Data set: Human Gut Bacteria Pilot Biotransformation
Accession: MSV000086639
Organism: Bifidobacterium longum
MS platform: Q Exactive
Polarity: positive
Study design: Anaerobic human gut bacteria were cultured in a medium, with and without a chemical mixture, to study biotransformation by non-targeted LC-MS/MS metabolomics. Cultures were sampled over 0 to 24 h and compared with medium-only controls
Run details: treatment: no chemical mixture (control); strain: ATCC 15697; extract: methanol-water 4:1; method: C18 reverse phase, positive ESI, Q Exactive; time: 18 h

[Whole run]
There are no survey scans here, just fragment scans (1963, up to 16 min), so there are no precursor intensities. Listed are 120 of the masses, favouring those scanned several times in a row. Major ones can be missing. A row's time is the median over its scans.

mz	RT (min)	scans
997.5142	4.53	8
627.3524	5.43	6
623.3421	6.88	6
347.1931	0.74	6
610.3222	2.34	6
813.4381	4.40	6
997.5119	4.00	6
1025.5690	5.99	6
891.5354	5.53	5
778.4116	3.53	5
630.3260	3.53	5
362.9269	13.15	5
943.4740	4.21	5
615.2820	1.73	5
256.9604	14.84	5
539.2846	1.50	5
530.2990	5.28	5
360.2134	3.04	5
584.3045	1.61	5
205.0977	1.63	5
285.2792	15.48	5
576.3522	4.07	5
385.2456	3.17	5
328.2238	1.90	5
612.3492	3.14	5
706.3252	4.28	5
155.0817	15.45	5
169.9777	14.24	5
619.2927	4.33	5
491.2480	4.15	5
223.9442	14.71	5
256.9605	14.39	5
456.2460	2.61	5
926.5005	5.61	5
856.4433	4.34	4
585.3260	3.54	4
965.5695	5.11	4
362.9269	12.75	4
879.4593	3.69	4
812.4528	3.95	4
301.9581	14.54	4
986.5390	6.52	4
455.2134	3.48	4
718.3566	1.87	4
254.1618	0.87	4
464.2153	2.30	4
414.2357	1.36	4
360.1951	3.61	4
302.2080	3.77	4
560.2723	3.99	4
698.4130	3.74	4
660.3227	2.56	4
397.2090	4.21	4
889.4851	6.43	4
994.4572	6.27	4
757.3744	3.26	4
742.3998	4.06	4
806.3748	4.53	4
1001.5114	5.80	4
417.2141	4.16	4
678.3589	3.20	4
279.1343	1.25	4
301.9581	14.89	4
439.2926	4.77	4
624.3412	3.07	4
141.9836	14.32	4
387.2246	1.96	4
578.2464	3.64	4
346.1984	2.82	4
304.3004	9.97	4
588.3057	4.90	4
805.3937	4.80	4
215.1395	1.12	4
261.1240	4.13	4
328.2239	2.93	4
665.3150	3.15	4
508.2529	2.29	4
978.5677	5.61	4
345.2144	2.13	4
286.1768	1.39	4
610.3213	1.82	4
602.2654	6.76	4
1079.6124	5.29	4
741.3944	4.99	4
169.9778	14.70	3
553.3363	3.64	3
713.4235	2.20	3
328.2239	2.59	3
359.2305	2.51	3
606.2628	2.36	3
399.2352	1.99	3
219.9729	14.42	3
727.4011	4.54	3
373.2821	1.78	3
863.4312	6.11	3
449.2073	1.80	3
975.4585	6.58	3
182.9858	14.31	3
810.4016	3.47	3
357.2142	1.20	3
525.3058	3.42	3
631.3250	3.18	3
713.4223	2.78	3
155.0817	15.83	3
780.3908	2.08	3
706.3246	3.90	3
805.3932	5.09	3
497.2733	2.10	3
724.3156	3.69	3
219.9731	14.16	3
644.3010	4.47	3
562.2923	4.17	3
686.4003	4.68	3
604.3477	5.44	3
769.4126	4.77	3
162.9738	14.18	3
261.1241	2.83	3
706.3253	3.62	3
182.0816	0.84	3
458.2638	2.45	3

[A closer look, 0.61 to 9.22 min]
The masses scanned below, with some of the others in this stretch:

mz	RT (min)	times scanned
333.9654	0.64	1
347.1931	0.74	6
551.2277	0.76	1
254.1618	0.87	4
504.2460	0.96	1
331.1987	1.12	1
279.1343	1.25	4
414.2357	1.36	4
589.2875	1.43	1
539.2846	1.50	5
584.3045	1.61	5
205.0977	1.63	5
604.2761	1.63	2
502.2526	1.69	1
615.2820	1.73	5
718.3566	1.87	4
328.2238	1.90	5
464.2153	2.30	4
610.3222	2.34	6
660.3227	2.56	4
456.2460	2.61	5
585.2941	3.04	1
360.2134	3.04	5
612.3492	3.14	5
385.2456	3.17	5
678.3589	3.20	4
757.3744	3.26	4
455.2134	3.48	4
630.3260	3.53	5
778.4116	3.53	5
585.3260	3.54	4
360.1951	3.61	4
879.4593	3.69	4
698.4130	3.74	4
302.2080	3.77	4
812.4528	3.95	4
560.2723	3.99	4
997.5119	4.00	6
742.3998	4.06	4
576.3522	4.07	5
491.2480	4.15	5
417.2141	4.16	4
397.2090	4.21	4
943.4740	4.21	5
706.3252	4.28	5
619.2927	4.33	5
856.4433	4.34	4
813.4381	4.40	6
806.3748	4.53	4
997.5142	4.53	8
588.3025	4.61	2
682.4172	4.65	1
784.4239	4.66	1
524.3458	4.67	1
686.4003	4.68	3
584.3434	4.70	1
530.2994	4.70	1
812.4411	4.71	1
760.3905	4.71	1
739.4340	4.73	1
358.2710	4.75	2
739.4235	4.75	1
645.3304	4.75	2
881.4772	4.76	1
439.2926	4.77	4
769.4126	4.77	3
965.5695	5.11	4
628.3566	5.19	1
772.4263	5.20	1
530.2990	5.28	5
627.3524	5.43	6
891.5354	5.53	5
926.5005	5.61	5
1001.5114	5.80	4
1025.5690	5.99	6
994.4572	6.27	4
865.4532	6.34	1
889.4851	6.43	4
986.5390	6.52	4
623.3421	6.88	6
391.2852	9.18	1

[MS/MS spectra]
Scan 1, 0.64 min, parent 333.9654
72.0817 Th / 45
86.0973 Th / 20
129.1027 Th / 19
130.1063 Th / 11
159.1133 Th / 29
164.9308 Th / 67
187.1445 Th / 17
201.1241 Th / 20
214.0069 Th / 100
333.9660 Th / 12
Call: Low-mass fragments fit 129.1027 C6H13N2O+. No formula scored well. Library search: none.

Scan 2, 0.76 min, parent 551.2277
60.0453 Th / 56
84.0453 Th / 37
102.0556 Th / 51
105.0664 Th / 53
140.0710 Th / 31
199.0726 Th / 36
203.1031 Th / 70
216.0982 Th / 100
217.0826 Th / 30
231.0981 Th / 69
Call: Low-mass fragments fit 140.0710 C7H10NO2+, 105.0664 C3H9N2O2+, 102.0556 C4H8NO2+. No formula scored well. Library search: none.

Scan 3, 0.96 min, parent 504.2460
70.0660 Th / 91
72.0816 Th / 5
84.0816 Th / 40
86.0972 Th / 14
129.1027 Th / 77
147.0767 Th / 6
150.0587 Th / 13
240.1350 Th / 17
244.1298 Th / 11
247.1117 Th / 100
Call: Low-mass fragments fit 147.0767 C5H11N2O3+, 129.1027 C6H13N2O+, 86.0972 C5H12N+. No formula scored well. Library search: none.

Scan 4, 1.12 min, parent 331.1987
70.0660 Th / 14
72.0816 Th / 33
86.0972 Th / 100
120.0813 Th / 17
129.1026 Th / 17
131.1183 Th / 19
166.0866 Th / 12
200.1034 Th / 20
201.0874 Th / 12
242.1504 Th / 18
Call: Tentatively Leu-Gln-Ala, CC(C)CC(N)C(=O)NC(CCC(N)=O)C(=O)NC(C)C(=O)O or a related isomer (C14H26N4O5, [M+H]+). (p = 0.50).
Peak formulas, by exact mass: 70.0660: C4H8N+; 72.0816: C4H10N+; 86.0972: C5H12N+; 120.0813: C8H10N+; 129.1026: C6H13N2O+; 131.1183: C6H15N2O+; 166.0866: C9H12NO2+; 200.1034: C8H14N3O3+; 201.0874: C8H13N2O4+; 242.1504: C11H20N3O3+ (C3H7NO2 lost)

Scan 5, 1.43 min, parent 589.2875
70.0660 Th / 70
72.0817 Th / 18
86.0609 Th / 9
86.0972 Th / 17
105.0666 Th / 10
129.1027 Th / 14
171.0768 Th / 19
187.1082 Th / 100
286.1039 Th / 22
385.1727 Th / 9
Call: Low-mass fragments fit 171.0768 C7H11N2O3+, 129.1027 C6H13N2O+, 105.0666 C3H9N2O2+, 86.0972 C5H12N+. No formula scored well. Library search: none.

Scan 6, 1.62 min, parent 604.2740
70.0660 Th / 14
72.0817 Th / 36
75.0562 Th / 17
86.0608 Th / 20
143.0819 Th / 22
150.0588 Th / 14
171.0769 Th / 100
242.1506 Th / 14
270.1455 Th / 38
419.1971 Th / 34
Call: Low-mass fragments fit 171.0769 C7H11N2O3+, 143.0819 C6H11N2O2+, 86.0608 C4H8NO+. No formula scored well. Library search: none.

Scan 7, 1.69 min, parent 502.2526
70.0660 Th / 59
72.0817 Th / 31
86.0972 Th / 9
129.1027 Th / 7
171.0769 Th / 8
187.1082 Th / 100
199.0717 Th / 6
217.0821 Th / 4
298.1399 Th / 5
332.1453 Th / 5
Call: C21H36N5O9+; most likely C21H35N5O9 as [M+H]+. No structure assigned. (p = 0.90). Class: Carboxylic acids and derivatives.
Peak formulas, by exact mass: 70.0660: C4H8N+; 72.0817: C4H10N+; 86.0972: C5H12N+; 129.1027: C6H13N2O+; 171.0769: C7H11N2O3+; 187.1082: C8H15N2O3+; 199.0717: C8H11N2O4+; 217.0821: C8H13N2O5+; 298.1399: C13H20N3O5+

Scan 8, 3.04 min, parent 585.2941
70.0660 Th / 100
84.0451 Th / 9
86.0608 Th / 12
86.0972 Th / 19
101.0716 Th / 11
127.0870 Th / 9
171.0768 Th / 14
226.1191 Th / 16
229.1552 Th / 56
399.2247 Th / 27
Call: Low-mass fragments fit 171.0768 C7H11N2O3+, 127.0870 C6H11N2O+, 101.0716 C4H9N2O+, 86.0972 C5H12N+, 86.0608 C4H8NO+, 84.0451 C4H6NO+. No formula scored well. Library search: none.

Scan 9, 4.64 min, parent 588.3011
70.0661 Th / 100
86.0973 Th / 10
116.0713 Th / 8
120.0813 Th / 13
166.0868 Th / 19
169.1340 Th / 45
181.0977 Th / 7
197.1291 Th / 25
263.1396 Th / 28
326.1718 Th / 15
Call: Tentative composition C24H42N7O10+. This spectrum alone may not be enough to confirm it. (p = 0.67).
Peak formulas, by exact mass: 70.0661: C4H8N+; 86.0973: C5H12N+; 116.0713: C5H10NO2+; 120.0813: C8H10N+; 166.0868: C9H12NO2+; 169.1340: C9H17N2O+; 181.0977: C9H13N2O2+; 197.1291: C10H17N2O2+; 263.1396: C14H19N2O3+; 326.1718: C15H24N3O5+

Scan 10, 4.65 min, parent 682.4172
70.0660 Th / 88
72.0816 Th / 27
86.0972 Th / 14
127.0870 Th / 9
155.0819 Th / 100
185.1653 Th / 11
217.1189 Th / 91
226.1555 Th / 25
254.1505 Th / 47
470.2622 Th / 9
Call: Low-mass fragments fit 155.0819 C7H11N2O2+, 127.0870 C6H11N2O+, 86.0972 C5H12N+. No formula scored well. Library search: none.

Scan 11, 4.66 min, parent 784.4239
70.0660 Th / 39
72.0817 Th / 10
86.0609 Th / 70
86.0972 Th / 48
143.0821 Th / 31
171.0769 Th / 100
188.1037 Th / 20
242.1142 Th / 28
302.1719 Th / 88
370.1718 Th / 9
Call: Low-mass fragments fit 171.0769 C7H11N2O3+, 143.0821 C6H11N2O2+, 86.0972 C5H12N+. No formula scored well. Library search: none.

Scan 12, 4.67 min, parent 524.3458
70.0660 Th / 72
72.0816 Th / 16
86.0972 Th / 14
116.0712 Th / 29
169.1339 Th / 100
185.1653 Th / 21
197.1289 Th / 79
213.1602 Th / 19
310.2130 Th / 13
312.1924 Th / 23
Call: Tentatively CC(C)CC(NC(=O)C(N)C(C)C)C(=O)N1CCCC1C(=O)NC(C(=O)N1CCCC1C(=O)O)C(C)C or a related isomer (C26H45N5O6, [M+H]+). (p = 0.61). Class: Polypeptides.
Peak formulas, by exact mass: 70.0660: C4H8N+; 72.0816: C4H10N+; 86.0972: C5H12N+; 116.0712: C5H10NO2+; 169.1339: C9H17N2O+; 185.1653: C10H21N2O+; 197.1289: C10H17N2O2+; 213.1602: C11H21N2O2+; 310.2130: C16H28N3O3+; 312.1924: C15H26N3O4+

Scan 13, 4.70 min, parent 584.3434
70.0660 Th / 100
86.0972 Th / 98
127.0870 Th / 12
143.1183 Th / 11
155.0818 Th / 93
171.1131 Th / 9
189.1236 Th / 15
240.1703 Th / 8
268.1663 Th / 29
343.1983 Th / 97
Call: Low-mass fragments fit 171.1131 C8H15N2O2+, 155.0818 C7H11N2O2+, 143.1183 C7H15N2O+, 127.0870 C6H11N2O+, 86.0972 C5H12N+. No formula scored well. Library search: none.

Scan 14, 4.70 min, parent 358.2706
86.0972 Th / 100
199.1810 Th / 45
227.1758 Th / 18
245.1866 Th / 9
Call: C18H36N3O4+; most likely C18H35N3O4 as [M+H]+. No structure assigned. (p = 0.99).
Peak formulas, by exact mass: 86.0972: C5H12N+; 199.1810: C11H23N2O+; 227.1758: C12H23N2O2+; 245.1866: C12H25N2O3+
Structure candidates for C18H35N3O4 [M+H]+, most likely first: Leu-leu-leu, CC(C)CC(N)C(=O)NC(CC(C)C)C(=O)NC(CC(C)C)C(=O)O (0.15); Ile-Ile-Ile, CCC(C)C(N)C(=O)NC(C(=O)NC(C(=O)O)C(C)CC)C(C)CC (0.04); none of these (0.81)

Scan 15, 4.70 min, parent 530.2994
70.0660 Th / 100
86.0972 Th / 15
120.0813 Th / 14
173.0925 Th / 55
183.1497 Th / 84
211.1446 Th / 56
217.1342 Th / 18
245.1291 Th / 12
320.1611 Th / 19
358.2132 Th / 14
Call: C27H40N5O6+; most likely C27H39N5O6 as [M+H]+. No structure assigned. (p = 0.89).
Peak formulas, by exact mass: 70.0660: C4H8N+; 86.0972: C5H12N+; 120.0813: C8H10N+; 173.0925: C7H13N2O3+; 183.1497: C10H19N2O+; 211.1446: C11H19N2O2+; 217.1342: C13H17N2O+; 245.1291: C14H17N2O2+; 320.1611: C16H22N3O4+; 358.2132: C20H28N3O3+

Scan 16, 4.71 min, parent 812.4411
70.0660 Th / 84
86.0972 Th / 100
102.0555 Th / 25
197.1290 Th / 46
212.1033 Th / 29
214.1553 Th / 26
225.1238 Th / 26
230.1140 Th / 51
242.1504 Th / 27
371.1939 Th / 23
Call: Low-mass fragments fit 102.0555 C4H8NO2+, 86.0972 C5H12N+. No formula scored well. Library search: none.

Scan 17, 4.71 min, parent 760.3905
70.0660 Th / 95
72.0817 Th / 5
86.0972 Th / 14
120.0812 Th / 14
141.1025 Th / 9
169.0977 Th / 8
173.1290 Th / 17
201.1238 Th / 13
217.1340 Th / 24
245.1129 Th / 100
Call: Tentative composition C36H54N7O11+. (p = 0.65).
Peak formulas, by exact mass: 70.0660: C4H8N+; 72.0817: C4H10N+; 86.0972: C5H12N+; 120.0812: C8H10N+; 141.1025: C7H13N2O+; 169.0977: C8H13N2O2+; 173.1290: C8H17N2O2+; 201.1238: C9H17N2O3+; 217.1340: C13H17N2O+; 245.1129: C8H15N5O4+•

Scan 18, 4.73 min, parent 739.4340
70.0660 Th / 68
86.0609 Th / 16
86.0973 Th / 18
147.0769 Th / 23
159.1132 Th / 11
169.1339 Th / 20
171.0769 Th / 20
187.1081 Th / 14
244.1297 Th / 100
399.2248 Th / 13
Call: Tentative composition C34H59N8O10+. A better scan would help confirm this. (p = 0.68).
Peak formulas, by exact mass: 70.0660: C4H8N+; 86.0609: C4H8NO+; 86.0973: C5H12N+; 147.0769: C5H11N2O3+; 159.1132: C7H15N2O2+; 169.1339: C9H17N2O+; 171.0769: C7H11N2O3+; 187.1081: C8H15N2O3+; 244.1297: C10H18N3O4+

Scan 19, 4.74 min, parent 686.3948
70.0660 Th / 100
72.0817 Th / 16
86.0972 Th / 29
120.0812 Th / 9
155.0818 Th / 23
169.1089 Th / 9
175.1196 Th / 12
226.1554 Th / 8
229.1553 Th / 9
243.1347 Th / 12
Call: Low-mass fragments fit 169.1089 C7H13N4O+, 155.0818 C7H11N2O2+, 120.0812 C8H10N+, 86.0972 C5H12N+. No formula scored well. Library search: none.

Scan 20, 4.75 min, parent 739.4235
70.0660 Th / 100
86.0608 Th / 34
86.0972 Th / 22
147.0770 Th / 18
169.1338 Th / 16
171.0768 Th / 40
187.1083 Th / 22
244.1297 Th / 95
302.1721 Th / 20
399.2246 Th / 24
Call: Low-mass fragments fit 171.0768 C7H11N2O3+, 169.1338 C9H17N2O+, 147.0770 C5H11N2O3+, 86.0972 C5H12N+, 86.0608 C4H8NO+. No formula scored well. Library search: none.

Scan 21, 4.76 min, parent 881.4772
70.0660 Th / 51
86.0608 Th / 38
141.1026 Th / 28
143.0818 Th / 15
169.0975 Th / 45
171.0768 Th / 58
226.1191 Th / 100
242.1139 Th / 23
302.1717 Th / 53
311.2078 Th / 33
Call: Low-mass fragments fit 171.0768 C7H11N2O3+, 169.0975 C8H13N2O2+, 143.0818 C6H11N2O2+, 141.1026 C7H13N2O+, 86.0608 C4H8NO+. No formula scored well. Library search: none.

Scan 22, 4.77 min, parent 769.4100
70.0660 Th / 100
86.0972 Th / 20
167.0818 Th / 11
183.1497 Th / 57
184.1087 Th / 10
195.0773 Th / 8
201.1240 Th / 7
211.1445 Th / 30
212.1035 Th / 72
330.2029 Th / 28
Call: C34H57N8O12+; most likely C34H56N8O12 as [M+H]+. No structure assigned. (p = 0.80).
Peak formulas, by exact mass: 70.0660: C4H8N+; 86.0972: C5H12N+; 167.0818: C8H11N2O2+; 183.1497: C10H19N2O+; 184.1087: C8H14N3O2+; 195.0773: C9H11N2O3+; 201.1240: C9H17N2O3+; 211.1445: C11H19N2O2+; 212.1035: C9H14N3O3+; 330.2029: C15H28N3O5+

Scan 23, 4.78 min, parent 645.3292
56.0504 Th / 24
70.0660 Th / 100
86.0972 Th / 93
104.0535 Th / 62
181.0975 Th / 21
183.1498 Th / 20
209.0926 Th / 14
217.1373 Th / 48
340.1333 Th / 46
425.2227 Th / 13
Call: Tentative composition C28H49N6O9S+. (p = 0.59).
Peak formulas, by exact mass: 56.0504: C3H6N+; 70.0660: C4H8N+; 86.0972: C5H12N+; 104.0535: C4H10NS+; 181.0975: C9H13N2O2+; 183.1498: C10H19N2O+; 209.0926: C10H13N2O3+; 217.1373: C10H21N2OS+
Structure candidates for C28H48N6O9S [M+H]+, most likely first: CCC(C)C(NC(=O)C(CCSC)NC(=O)C1CCCN1C(=O)C(N)CCC(=O)O)C(=O)NCC(=O)NC(C(=O)O)C(C)C (0.19); none of these (0.81)

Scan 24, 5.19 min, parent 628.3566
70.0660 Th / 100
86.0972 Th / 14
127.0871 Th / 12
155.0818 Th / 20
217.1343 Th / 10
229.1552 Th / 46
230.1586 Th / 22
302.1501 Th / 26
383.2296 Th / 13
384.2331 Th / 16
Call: Tentative composition C32H47N6O7+. What was isolated is the M+1 isotope of that ion. (p = 0.51)

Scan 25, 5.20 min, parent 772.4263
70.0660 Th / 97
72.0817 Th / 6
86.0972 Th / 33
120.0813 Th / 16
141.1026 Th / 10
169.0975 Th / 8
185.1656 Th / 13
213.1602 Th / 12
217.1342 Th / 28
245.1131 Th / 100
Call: C38H58N7O10+; most likely C38H57N7O10 as [M+H]+. No structure assigned. (p = 0.89).
Peak formulas, by exact mass: 70.0660: C4H8N+; 72.0817: C4H10N+; 86.0972: C5H12N+; 120.0813: C8H10N+; 141.1026: C7H13N2O+; 169.0975: C8H13N2O2+; 185.1656: C10H21N2O+; 213.1602: C11H21N2O2+; 217.1342: C13H17N2O+; 245.1131: C10H17N2O5+
Structure candidates for C38H57N7O10 [M+H]+, most likely first: CC(C)CC(N)C(=O)NC(C(=O)NC(C)C(=O)N1CCCC1C(=O)NC(Cc1ccccc1)C(=O)N1CCCC1C(=O)NC(CCC(=O)O)C(=O)O)C(C)C (in silico) (0.13); none of these (0.87)

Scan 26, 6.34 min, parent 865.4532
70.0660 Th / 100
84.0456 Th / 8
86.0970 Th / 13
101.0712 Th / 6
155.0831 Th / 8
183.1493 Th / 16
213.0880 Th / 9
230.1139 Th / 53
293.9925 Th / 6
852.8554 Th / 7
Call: Low-mass fragments fit 101.0712 C4H9N2O+, 86.0970 C5H12N+. No formula scored well. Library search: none.

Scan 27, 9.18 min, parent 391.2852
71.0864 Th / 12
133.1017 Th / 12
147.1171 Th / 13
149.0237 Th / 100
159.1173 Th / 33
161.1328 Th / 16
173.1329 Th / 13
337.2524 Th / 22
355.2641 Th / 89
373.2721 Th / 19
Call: [M+H]+ of C24H38O4; probably 12-Ketolithocholic acid, CC(CCC(=O)O)C1CCC2C3CCC4CC(O)CCC4(C)C3CC(=O)C12C or a near isomer. (p = 0.75).
Peak formulas, by exact mass: 71.0864: C5H11+; 133.1017: C10H13+; 147.1171: C11H15+; 149.0237: C8H5O3+; 159.1173: C12H15+; 161.1328: C12H17+; 173.1329: C13H17+; 355.2641: C24H35O2+ (2 H2O lost)
Structure candidates for C24H38O4 [M+H]+, most likely first: 12-Ketolithocholic acid, CC(CCC(=O)O)C1CCC2C3CCC4CC(O)CCC4(C)C3CC(=O)C12C (0.24); 3beta-Hydroxy-11-oxo-5beta-cholan-24-oic Acid, CC(CCC(=O)O)C1CCC2C3CCC4CC(O)CCC4(C)C3C(=O)CC12C (0.12); 3alpha,7beta-Dihydroxy-5beta-chol-22-en-24-oic Acid, CC(C=CC(=O)O)C1CCC2C3C(O)CC4CC(O)CCC4(C)C3CCC12C (0.06); 7beta-Hydroxy-12-oxo-5beta-cholan-24-oic Acid, CC(CCC(=O)O)C1CCC2C3C(O)CC4CCCCC4(C)C3CC(=O)C12C (0.05); none of these (0.53)

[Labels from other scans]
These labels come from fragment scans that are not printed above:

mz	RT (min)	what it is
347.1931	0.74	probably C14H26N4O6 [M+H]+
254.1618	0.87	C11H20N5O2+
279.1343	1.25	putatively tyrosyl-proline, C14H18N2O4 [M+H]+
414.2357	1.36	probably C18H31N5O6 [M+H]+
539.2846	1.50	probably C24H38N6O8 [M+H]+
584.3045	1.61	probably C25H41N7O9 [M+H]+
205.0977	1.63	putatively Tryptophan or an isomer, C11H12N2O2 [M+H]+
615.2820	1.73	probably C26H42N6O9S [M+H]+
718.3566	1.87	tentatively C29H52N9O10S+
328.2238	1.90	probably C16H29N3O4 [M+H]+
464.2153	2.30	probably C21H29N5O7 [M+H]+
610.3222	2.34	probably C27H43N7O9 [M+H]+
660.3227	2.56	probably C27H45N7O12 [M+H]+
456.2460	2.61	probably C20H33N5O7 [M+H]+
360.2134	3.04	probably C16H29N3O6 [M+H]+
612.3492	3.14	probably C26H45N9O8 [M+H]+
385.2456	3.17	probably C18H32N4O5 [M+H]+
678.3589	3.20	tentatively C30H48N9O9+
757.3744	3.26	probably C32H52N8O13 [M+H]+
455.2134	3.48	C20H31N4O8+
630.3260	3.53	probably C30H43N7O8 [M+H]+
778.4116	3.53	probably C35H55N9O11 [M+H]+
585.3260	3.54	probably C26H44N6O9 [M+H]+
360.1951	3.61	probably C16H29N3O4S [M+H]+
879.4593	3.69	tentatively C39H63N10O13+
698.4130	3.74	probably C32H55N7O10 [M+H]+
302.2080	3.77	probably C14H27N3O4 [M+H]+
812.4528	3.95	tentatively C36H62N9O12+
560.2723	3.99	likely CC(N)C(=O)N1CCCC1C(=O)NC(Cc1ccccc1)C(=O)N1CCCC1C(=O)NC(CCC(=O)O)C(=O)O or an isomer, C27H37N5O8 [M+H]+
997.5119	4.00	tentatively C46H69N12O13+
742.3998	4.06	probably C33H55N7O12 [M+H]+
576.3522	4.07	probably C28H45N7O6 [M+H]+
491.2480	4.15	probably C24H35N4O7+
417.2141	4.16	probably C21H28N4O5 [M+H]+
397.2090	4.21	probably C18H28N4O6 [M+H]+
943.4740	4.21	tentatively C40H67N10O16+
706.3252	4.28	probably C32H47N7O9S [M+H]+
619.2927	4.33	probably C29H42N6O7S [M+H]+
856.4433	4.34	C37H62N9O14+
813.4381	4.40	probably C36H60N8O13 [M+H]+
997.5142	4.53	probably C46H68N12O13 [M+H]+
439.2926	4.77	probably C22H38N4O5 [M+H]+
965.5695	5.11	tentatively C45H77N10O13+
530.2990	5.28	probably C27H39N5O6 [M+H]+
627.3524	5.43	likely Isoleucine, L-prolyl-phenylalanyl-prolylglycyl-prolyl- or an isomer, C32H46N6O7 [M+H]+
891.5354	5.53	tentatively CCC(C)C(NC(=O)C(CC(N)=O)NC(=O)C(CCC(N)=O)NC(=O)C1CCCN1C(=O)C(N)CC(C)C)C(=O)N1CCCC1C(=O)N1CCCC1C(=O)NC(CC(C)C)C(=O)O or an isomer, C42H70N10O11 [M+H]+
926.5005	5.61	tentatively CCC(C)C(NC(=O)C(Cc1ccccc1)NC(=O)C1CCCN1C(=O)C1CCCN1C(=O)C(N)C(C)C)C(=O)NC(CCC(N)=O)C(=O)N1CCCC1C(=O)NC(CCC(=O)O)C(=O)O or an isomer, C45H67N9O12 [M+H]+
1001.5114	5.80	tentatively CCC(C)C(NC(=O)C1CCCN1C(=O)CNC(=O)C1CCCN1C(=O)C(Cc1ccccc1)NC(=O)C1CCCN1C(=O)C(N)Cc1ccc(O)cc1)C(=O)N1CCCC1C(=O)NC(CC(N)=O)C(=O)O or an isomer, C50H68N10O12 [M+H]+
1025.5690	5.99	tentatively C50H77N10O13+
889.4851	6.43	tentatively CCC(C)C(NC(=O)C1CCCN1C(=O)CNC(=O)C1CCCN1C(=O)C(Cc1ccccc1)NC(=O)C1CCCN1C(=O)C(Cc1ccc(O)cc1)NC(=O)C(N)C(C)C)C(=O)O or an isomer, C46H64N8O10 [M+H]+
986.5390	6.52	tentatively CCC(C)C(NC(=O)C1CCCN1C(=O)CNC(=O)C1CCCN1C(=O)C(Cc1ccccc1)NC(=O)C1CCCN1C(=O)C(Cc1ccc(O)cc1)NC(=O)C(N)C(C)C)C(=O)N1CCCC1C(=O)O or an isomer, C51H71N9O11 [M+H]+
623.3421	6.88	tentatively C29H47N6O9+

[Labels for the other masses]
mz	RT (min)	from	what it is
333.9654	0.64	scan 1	no label
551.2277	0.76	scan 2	no label
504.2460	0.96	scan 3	no label
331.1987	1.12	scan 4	tentatively Leu-Gln-Ala or an isomer, C14H26N4O5 [M+H]+
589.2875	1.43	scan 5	no label
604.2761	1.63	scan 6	no label
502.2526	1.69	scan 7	probably C21H35N5O9 [M+H]+
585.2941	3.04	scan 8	no label
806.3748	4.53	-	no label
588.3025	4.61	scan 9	tentatively C24H42N7O10+
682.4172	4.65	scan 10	no label
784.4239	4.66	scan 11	no label
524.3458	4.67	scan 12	tentatively CC(C)CC(NC(=O)C(N)C(C)C)C(=O)N1CCCC1C(=O)NC(C(=O)N1CCCC1C(=O)O)C(C)C or an isomer, C26H45N5O6 [M+H]+
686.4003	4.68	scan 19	no label
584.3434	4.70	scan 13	no label
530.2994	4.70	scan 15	probably C27H39N5O6 [M+H]+
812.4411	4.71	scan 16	no label
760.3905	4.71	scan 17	tentatively C36H54N7O11+
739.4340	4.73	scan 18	tentatively C34H59N8O10+
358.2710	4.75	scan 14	probably C18H35N3O4 [M+H]+
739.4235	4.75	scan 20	no label
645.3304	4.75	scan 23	tentatively C28H49N6O9S+
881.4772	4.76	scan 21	no label
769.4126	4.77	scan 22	probably C34H56N8O12 [M+H]+
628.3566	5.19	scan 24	perhaps an isotope peak of C32H47N6O7+
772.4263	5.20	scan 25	probably C38H57N7O10 [M+H]+
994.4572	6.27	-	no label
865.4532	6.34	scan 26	no label
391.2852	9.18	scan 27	likely 12-Ketolithocholic acid or an isomer, C24H38O4 [M+H]+